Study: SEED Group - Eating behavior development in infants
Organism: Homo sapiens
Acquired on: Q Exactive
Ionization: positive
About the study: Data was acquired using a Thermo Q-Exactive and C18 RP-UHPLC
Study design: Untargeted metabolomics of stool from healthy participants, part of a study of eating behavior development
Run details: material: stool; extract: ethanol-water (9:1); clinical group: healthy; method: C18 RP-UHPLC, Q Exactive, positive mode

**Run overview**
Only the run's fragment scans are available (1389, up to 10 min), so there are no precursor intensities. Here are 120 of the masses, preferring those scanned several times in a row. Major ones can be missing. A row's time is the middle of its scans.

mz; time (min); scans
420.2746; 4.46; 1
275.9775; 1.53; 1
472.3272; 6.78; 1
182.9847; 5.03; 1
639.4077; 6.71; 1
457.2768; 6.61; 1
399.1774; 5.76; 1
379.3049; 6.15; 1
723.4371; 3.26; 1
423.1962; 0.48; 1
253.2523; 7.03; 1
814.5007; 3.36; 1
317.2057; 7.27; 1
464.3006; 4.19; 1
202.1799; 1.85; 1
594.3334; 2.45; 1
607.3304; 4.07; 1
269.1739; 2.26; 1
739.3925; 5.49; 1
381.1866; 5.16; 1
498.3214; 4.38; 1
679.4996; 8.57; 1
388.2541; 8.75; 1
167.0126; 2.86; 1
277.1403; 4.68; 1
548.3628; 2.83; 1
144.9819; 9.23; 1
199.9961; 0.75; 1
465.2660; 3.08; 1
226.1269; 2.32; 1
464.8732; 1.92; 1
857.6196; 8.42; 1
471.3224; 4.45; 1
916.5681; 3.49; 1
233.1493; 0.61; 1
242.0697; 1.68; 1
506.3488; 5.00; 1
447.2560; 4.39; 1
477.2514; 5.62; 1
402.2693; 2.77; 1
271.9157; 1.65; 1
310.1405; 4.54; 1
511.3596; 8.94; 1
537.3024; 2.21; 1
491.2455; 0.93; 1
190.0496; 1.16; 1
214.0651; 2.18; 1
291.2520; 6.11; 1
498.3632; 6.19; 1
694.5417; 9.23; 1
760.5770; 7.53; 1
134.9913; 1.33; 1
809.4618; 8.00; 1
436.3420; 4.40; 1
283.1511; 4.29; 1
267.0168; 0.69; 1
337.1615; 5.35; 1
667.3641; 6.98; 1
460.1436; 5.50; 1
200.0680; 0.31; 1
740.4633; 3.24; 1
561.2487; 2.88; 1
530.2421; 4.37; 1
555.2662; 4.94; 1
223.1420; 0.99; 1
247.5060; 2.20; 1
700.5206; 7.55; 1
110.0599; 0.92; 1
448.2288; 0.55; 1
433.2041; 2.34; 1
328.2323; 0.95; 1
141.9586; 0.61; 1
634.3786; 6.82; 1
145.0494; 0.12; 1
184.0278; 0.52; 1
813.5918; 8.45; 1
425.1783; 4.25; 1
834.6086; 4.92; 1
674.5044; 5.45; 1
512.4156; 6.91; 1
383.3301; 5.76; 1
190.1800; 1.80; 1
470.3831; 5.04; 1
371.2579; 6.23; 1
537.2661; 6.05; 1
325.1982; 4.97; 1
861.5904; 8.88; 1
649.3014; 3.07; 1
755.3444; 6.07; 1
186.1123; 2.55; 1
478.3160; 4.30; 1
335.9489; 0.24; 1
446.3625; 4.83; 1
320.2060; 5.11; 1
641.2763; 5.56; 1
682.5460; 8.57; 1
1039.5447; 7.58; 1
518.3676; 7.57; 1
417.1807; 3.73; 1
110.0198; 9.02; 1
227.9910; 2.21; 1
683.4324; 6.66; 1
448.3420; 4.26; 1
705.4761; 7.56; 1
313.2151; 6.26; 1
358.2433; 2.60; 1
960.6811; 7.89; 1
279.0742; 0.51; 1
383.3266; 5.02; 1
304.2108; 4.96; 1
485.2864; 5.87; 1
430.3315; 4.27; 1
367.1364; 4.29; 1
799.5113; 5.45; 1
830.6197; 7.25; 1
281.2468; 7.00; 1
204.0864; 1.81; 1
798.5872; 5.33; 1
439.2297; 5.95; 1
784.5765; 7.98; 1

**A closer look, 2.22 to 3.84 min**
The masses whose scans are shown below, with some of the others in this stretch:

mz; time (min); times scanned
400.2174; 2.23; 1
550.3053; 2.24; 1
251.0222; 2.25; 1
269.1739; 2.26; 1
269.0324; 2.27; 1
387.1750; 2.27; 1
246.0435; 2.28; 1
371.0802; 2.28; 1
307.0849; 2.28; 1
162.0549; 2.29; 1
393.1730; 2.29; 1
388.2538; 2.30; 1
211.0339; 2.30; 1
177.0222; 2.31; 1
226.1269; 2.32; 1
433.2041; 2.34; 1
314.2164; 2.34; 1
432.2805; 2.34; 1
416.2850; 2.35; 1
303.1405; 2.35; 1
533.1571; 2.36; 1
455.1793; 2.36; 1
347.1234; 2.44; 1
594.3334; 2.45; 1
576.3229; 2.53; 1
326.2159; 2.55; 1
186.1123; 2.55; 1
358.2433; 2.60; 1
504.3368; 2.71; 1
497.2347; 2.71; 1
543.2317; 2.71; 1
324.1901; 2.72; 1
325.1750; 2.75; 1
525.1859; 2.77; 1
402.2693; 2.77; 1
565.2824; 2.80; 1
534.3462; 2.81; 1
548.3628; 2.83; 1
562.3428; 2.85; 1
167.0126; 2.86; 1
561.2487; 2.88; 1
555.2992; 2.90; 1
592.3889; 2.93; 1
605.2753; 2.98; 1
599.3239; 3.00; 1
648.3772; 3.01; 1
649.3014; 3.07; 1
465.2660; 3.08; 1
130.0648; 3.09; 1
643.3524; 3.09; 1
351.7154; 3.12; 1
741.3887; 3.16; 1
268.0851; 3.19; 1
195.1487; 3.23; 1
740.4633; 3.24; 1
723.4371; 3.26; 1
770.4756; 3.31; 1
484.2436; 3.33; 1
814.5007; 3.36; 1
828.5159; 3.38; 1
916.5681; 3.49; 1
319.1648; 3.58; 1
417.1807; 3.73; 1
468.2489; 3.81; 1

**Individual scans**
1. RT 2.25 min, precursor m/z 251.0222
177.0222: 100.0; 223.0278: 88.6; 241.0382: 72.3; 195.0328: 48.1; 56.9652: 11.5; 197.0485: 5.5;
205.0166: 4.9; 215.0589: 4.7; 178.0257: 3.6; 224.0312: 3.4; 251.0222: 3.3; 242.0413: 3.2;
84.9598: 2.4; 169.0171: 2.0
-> Reads as calcium adduct ion (CaC10H11O5+).

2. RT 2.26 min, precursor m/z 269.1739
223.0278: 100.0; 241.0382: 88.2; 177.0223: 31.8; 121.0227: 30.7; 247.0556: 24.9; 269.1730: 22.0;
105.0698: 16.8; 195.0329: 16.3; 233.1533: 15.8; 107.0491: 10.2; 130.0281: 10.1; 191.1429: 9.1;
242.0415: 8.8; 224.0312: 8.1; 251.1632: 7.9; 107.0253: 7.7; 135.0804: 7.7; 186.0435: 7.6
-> Composition C15H25O4+; not identified further. This scan alone may not settle the call. Some main peaks are unassigned, so the spectrum may be mixed.

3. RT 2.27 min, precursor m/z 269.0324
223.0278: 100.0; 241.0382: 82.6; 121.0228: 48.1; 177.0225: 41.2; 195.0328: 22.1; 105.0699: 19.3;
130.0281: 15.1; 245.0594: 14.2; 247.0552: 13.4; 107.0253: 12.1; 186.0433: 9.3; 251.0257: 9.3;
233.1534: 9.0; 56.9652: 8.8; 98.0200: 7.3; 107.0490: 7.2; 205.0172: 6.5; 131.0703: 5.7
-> Tentative composition C11H10ClN2O4+.

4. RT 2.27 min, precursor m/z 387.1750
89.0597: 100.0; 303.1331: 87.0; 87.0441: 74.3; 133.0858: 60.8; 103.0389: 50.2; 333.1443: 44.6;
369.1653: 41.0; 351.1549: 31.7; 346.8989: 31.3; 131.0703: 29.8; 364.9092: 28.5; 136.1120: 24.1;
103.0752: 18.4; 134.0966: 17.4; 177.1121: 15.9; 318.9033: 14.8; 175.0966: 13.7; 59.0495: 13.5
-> Mass differences fit H2O to 369.1653, 2 H2O to 351.1549, 3 H2O to 333.1443. Ranked ion formulas (unconfirmed): C17H27N2O8+, score 0.58. Top candidate: [M+H]+ of C17H26N2O8. Under C17H27N2O8+: assigned ions: 369.1653 C17H25N2O7+, 351.1549 C17H23N2O6+, 333.1443 C17H21N2O5+, 303.1331 C16H19N2O4+, 177.1121 C8H17O4+, 175.0966 C8H15O4+, 136.1120 C9H14N+, 134.0966 C9H12N+, 131.0703 C6H11O3+, 103.0752 C5H11O2+, 103.0389 C4H7O3+, 89.0597 C4H9O2+, 87.0441 C4H7O2+, 59.0495 C3H7O+. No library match.

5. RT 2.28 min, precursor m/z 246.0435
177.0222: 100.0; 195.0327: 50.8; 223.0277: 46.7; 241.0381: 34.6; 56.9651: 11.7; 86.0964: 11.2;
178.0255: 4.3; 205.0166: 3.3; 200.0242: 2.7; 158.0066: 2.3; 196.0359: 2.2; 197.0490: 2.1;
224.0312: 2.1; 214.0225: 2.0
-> Reads as calcium adduct ion (CaC11H12NO3+).

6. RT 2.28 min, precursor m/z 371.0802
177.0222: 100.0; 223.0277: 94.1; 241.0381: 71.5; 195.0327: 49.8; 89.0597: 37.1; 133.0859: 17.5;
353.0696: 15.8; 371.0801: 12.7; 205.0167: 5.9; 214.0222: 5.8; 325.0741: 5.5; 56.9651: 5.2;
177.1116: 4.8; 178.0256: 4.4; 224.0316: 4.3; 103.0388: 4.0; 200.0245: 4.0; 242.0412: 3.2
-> Reads as metal adduct ion. This scan alone may not settle the call.

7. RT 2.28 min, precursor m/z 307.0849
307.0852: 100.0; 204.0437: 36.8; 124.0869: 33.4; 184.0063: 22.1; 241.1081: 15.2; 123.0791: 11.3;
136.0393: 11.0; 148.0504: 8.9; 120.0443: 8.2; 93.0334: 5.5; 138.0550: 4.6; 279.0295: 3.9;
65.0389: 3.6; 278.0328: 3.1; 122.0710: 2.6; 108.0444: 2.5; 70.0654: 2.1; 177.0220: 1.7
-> [M+H]+ of C13H14N4O3S, probably Cc1cc(C)nc(NS(=O)(=O)c2ccc(NC=O)cc2)n1. Class: Benzene and substituted derivatives.
Annotated peaks: 307.0852 precursor; 241.1081 C13H13N4O+; 204.0437 C6H10N3O3S+; 184.0063 C7H6NO3S+ from *S(=O)(=O)c1ccc(NC=O)cc1; 177.0220 C7H5N4S+; 148.0504 C7H6N3O+; 138.0550 C7H8NO2+; 136.0393 C7H6NO2+; 124.0869 C6H10N3+ from *Nc1nc(C)cc(C)n1; 123.0791 C6H9N3+•; 122.0710 C6H8N3+ from *Nc1nc(C)cc(C)n1; 120.0443 C7H6NO+ from *c1ccc(NC=O)cc1; 108.0444 C6H6NO+; 93.0334 C6H5O+; 70.0654 C4H8N+; 65.0389 C5H5+
Candidates for C13H14N4O3S [M+H]+, with the chance of each: Cc1cc(C)nc(NS(=O)(=O)c2ccc(NC=O)cc2)n1 73%; other 27%

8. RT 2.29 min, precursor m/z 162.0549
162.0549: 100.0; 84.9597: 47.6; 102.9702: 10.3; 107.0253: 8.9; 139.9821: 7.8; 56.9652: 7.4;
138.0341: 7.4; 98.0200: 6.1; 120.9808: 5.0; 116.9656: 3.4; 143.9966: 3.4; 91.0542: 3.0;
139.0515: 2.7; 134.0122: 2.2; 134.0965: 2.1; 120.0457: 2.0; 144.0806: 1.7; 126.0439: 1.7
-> Tentative composition C9H8NO2+. This scan alone may not settle the call.

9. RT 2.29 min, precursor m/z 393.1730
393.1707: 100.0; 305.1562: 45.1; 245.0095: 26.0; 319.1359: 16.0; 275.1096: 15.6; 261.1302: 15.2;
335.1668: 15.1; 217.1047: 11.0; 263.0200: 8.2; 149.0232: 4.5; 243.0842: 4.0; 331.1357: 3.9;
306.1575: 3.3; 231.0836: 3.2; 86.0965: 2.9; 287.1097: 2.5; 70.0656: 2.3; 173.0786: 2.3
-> Tentative composition C15H30NaO10+.
Annotated peaks: 393.1707 precursor; 335.1668 C13H28NaO8+; 331.1357 C13H24NaO8+; 319.1359 C12H24NaO8+; 305.1562 C12H26NaO7+; 287.1097 C11H20NaO7+; 275.1096 C10H20NaO7+; 261.1302 C10H22NaO6+; 243.0842 C9H16NaO6+; 231.0836 C8H16NaO6+; 217.1047 C8H18NaO5+; 173.0786 C6H14NaO4+; 149.0232 C8H5O3+

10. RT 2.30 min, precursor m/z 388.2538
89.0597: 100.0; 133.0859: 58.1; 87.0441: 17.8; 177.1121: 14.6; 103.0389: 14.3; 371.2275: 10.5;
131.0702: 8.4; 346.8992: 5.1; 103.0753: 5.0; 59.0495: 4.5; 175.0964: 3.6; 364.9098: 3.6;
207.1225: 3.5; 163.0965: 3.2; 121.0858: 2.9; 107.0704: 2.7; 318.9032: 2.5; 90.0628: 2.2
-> [M+NH4]+ of C16H34O9, probably Octaethylene glycol, OCCOCCOCCOCCOCCOCCOCCOCCO. Class: Organooxygen compounds.
Annotated peaks: 371.2275 C16H35O9+; 177.1121 C8H17O4+ from *CCOCCOCCOCCO; 131.0702 C6H11O3+; 103.0753 C5H11O2+; 103.0389 C4H7O3+; 89.0597 C4H9O2+ from *CCOCCO; 87.0441 C4H7O2+; 59.0495 C3H7O+
Candidates for C16H34O9 [M+NH4]+, with the chance of each: Octaethylene glycol, OCCOCCOCCOCCOCCOCCOCCOCCO 87%; other 13%

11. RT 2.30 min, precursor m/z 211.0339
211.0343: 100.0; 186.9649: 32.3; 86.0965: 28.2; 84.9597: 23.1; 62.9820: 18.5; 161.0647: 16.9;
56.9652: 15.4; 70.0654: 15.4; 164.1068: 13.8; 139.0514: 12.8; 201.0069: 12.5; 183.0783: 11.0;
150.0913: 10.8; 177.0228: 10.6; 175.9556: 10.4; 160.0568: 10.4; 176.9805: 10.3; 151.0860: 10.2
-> No formula scored well. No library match.

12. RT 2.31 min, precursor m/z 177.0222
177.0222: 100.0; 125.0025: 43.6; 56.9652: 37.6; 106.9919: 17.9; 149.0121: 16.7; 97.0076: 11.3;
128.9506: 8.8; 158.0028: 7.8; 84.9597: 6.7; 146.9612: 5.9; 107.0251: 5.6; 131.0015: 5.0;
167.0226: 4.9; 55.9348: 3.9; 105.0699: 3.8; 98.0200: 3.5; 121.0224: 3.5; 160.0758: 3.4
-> Reads as calcium adduct ion (CaC8H9O2+).

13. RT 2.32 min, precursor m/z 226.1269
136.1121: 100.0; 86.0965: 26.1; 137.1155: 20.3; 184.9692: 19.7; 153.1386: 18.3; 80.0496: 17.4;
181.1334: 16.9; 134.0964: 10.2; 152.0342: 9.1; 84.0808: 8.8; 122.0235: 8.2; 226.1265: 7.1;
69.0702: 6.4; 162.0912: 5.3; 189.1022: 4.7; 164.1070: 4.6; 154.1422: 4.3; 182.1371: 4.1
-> Low-mass fragments fit 136.1121 C9H14N+, 134.0964 C9H12N+, 86.0965 C5H12N+, 84.0808 C5H10N+, 80.0496 C5H6N+, 69.0702 C5H9+. No formula scored well. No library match.

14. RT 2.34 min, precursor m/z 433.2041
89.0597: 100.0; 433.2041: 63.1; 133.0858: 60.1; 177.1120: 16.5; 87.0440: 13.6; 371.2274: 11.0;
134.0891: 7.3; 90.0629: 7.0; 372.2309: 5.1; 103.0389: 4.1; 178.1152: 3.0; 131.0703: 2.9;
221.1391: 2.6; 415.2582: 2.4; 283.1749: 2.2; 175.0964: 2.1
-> Tentative composition C18H34NaO10+. This ion alone may not settle the call.
Annotated peaks: 433.2041 precursor; 177.1120 C8H17O4+; 103.0389 C4H7O3+; 89.0597 C4H9O2+; 87.0440 C4H7O2+

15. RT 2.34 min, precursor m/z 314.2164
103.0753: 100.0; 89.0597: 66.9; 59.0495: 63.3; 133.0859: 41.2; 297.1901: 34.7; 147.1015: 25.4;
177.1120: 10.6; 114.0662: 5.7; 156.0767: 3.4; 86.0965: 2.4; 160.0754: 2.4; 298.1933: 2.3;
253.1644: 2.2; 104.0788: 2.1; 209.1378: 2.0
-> [M+NH4]+ of C13H28O7, probably hexaethylene glycol monomethyl ether, COCCOCCOCCOCCOCCOCCO. Class: Organooxygen compounds.
Annotated peaks: 297.1901 C13H29O7+; 147.1015 C7H15O3+ from *CCOCCOCCOC; 103.0753 C5H11O2+ from *CCOCCOC; 89.0597 C4H9O2+; 59.0495 C3H7O+
Candidates for C13H28O7 [M+NH4]+, with the chance of each: hexaethylene glycol monomethyl ether, COCCOCCOCCOCCOCCOCCO 78%; other 22%

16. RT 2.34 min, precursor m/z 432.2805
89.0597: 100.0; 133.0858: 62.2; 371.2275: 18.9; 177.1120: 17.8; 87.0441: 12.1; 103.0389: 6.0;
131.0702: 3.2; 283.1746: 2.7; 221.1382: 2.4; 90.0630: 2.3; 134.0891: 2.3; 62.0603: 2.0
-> [M+NH4]+ of C18H38O10, probably Nonaethylene glycol, OCCOCCOCCOCCOCCOCCOCCOCCOCCO. Class: Organooxygen compounds.
Annotated peaks: 371.2275 C16H35O9+ from *OCCOCCOCCOCCOCCOCCOCCOCCO; 177.1120 C8H17O4+ from *CCOCCOCCOCCO; 103.0389 C4H7O3+; 89.0597 C4H9O2+ from *CCOCCO; 87.0441 C4H7O2+
Candidates for C18H38O10 [M+NH4]+, with the chance of each: Nonaethylene glycol, OCCOCCOCCOCCOCCOCCOCCOCCOCCO 87%; other 13%

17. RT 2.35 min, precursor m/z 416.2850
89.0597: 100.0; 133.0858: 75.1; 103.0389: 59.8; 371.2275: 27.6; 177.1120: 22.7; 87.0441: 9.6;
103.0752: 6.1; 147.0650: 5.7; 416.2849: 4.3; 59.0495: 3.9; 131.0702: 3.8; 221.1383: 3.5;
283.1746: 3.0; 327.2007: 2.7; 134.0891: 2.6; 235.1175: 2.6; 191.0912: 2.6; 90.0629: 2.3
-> Likely formula C18H38O9 ([M+NH4]+, ion C18H42NO9+). Class: Organooxygen compounds.
Annotated peaks: 416.2849 precursor; 371.2275 C16H35O9+; 177.1120 C8H17O4+; 147.0650 C6H11O4+; 103.0752 C5H11O2+; 103.0389 C4H7O3+; 89.0597 C4H9O2+; 87.0441 C4H7O2+

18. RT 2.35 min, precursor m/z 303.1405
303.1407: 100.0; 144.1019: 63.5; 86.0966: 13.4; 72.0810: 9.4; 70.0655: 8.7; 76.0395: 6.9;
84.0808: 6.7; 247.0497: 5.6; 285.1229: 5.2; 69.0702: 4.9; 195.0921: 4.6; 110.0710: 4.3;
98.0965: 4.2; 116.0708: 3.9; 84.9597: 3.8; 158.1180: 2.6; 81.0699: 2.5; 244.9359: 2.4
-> Low-mass fragments fit 110.0710 C5H8N3+, 98.0965 C6H12N+, 86.0966 C5H12N+, 84.0808 C5H10N+, 76.0395 C2H6NO2+, 72.0810 C4H10N+, 70.0655 C4H8N+, 69.0702 C5H9+. Ranked ion formulas (unconfirmed): C10H19N6O5+, score 0.12. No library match.

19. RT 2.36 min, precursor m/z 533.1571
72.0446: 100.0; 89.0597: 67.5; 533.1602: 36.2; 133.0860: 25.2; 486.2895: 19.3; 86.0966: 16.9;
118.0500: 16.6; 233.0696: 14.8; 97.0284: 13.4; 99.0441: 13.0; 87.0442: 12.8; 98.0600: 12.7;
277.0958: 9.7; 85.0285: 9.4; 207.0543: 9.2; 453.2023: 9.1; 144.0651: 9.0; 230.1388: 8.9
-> Low-mass fragments fit 144.0651 C6H10NO3+, 118.0500 C4H8NO3+, 99.0441 C5H7O2+, 98.0600 C5H8NO+, 97.0284 C5H5O2+, 89.0597 C4H9O2+, 87.0442 C4H7O2+, 86.0966 C5H12N+, 85.0285 C4H5O2+, 72.0446 C3H6NO+. No formula scored well. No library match.

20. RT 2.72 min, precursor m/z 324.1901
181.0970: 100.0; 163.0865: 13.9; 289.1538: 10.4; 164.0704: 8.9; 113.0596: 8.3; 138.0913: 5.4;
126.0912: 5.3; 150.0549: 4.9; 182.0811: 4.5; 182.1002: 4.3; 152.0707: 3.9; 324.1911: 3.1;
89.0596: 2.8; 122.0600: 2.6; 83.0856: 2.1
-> Composition C16H26N3O4+; not identified further.
Annotated peaks: 324.1911 precursor; 289.1538 C16H21N2O3+; 182.0811 C9H12NO3+; 181.0970 C9H13N2O2+; 164.0704 C9H10NO2+; 163.0865 C9H11N2O+; 150.0549 C8H8NO2+; 138.0913 C8H12NO+; 126.0912 C7H12NO+; 113.0596 C6H9O2+

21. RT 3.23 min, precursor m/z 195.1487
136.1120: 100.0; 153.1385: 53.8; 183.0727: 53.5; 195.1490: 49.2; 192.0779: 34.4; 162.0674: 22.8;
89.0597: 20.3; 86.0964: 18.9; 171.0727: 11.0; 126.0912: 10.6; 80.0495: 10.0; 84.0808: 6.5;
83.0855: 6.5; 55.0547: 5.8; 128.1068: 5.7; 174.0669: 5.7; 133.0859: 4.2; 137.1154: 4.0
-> Composition C11H19N2O+; not identified further.
Annotated peaks: 195.1490 precursor; 153.1385 C9H17N2+; 136.1120 C9H14N+; 128.1068 C7H14NO+; 126.0912 C7H12NO+; 86.0964 C5H12N+; 84.0808 C5H10N+; 83.0855 C6H11+; 80.0495 C5H6N+; 55.0547 C4H7+

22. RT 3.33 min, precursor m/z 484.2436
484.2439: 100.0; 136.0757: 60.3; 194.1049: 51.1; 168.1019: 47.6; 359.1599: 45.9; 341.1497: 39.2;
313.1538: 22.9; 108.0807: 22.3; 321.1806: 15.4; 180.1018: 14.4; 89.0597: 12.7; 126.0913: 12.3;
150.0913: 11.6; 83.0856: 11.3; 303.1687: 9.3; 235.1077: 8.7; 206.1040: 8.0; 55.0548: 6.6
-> Composition C26H34N3O6+; not identified further.
Annotated peaks: 484.2439 precursor; 359.1599 C19H23N2O5+; 341.1497 C19H21N2O4+; 321.1806 C17H25N2O4+; 313.1538 C18H21N2O3+; 235.1077 C12H15N2O3+; 206.1040 C11H14N2O2+•; 194.1049 C10H14N2O2+•; 180.1018 C10H14NO2+; 168.1019 C9H14NO2+; 150.0913 C9H12NO+; 136.0757 C8H10NO+; 126.0913 C7H12NO+; 108.0807 C7H10N+; 83.0856 C6H11+; 55.0548 C4H7+

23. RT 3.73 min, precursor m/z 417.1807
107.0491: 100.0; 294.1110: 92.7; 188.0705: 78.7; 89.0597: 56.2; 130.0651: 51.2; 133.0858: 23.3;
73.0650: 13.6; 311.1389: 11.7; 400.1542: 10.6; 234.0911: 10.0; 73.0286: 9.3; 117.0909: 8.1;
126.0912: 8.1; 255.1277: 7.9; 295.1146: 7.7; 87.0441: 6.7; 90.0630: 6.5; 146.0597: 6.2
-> Likely formula C25H24N2O4 ([M+H]+, ion C25H25N2O4+).
Annotated peaks: 400.1542 C25H22NO4+; 311.1389 C18H19N2O3+; 234.0911 C16H12NO+; 188.0705 C11H10NO2+; 146.0597 C9H8NO+; 130.0651 C9H8N+; 126.0912 C7H12NO+; 117.0909 C6H13O2+; 107.0491 C7H7O+; 87.0441 C4H7O2+; 73.0650 C4H9O+; 73.0286 C3H5O2+

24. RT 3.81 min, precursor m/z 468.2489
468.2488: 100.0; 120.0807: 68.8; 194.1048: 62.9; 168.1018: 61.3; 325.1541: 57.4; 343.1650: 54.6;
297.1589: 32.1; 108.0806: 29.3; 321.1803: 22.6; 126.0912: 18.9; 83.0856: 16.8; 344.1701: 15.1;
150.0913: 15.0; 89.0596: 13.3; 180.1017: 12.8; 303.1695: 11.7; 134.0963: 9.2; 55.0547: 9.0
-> Tentative composition C26H34N3O5+.
Annotated peaks: 468.2488 precursor; 343.1650 C19H23N2O4+; 325.1541 C19H21N2O3+; 321.1803 C17H25N2O4+; 303.1695 C17H23N2O3+; 297.1589 C18H21N2O2+; 194.1048 C10H14N2O2+•; 180.1017 C10H14NO2+; 168.1018 C9H14NO2+; 150.0913 C9H12NO+; 134.0963 C9H12N+; 126.0912 C7H12NO+; 120.0807 C8H10N+; 108.0806 C7H10N+; 83.0856 C6H11+; 55.0547 C4H7+

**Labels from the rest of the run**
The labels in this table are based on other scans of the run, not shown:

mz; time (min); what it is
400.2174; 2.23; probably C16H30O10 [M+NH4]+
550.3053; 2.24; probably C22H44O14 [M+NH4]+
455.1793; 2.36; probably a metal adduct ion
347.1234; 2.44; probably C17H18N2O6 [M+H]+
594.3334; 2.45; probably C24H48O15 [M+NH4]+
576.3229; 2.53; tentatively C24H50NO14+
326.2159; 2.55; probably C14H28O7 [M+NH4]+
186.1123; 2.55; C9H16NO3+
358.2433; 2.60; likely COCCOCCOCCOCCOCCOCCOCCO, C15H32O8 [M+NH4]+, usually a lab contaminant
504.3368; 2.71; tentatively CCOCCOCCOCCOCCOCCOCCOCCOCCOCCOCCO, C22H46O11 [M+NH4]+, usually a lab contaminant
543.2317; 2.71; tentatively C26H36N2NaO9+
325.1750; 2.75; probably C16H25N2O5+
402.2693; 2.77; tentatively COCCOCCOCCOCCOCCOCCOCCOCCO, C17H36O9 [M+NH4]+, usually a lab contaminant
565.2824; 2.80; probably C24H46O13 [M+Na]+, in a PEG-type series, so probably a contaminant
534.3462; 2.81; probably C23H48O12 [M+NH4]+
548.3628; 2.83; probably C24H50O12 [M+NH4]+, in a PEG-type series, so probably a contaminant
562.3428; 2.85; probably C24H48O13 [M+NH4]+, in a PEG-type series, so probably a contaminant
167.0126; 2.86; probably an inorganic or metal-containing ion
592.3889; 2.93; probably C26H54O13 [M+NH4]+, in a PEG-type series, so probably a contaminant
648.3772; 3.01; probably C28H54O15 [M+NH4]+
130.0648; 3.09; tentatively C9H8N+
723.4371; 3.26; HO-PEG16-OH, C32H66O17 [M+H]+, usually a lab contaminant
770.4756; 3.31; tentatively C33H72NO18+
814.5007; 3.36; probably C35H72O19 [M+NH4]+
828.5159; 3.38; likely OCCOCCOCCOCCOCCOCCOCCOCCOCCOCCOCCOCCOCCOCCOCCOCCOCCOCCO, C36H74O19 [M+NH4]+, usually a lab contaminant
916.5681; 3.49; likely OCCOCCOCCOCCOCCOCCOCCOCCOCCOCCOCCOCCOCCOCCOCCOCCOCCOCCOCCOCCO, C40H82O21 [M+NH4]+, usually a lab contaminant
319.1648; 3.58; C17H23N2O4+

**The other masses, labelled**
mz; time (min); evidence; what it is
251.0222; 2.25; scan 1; probably a calcium adduct ion
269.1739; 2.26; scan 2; probably C15H25O4+ (the spectrum may be mixed)
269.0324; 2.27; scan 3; tentatively C11H10ClN2O4+
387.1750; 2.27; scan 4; unknown
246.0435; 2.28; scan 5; probably a calcium adduct ion
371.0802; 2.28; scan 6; probably a metal adduct ion
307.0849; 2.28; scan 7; likely Cc1cc(C)nc(NS(=O)(=O)c2ccc(NC=O)cc2)n1, C13H14N4O3S [M+H]+
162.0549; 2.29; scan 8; tentatively C9H8NO2+
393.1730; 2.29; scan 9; tentatively C15H30NaO10+
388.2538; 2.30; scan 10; likely Octaethylene glycol, C16H34O9 [M+NH4]+, usually a lab contaminant
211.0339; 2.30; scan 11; unknown
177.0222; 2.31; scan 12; probably a calcium adduct ion
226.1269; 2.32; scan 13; unknown
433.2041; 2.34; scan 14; tentatively C18H34NaO10+, in a PEG-type series, so probably a contaminant
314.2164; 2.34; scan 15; likely hexaethylene glycol monomethyl ether, C13H28O7 [M+NH4]+, usually a lab contaminant
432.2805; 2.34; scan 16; likely Nonaethylene glycol, C18H38O10 [M+NH4]+, usually a lab contaminant
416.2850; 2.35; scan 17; probably C18H38O9 [M+NH4]+
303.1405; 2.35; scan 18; unknown
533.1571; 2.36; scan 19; unknown
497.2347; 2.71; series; probably an ethoxylated polymer, one of a series with steps of C2H4O
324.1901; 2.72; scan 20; C16H26N3O4+
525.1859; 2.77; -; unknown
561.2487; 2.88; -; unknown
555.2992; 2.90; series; probably an ethoxylated polymer, one of a series with steps of C2H4O
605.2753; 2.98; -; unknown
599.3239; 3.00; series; probably an ethoxylated polymer, one of a series with steps of C2H4O
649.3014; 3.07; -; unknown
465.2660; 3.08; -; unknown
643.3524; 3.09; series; probably an ethoxylated polymer, one of a series with steps of C2H4O
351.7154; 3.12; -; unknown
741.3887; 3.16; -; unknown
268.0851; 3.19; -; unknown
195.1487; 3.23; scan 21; C11H19N2O+
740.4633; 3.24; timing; probably [M+NH4]+ of the molecule that gives 723.4371 (HO-PEG16-OH), usually a lab contaminant
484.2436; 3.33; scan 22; C26H34N3O6+
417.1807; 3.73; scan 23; probably C25H24N2O4 [M+H]+
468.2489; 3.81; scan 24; tentatively C26H34N3O5+

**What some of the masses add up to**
- At 3.26 min, 2 masses probably come from one molecule, HO-PEG16-OH (C32H66O17), usually a lab contaminant: 723.4371 [M+H]+ and 740.4633 [M+NH4]+.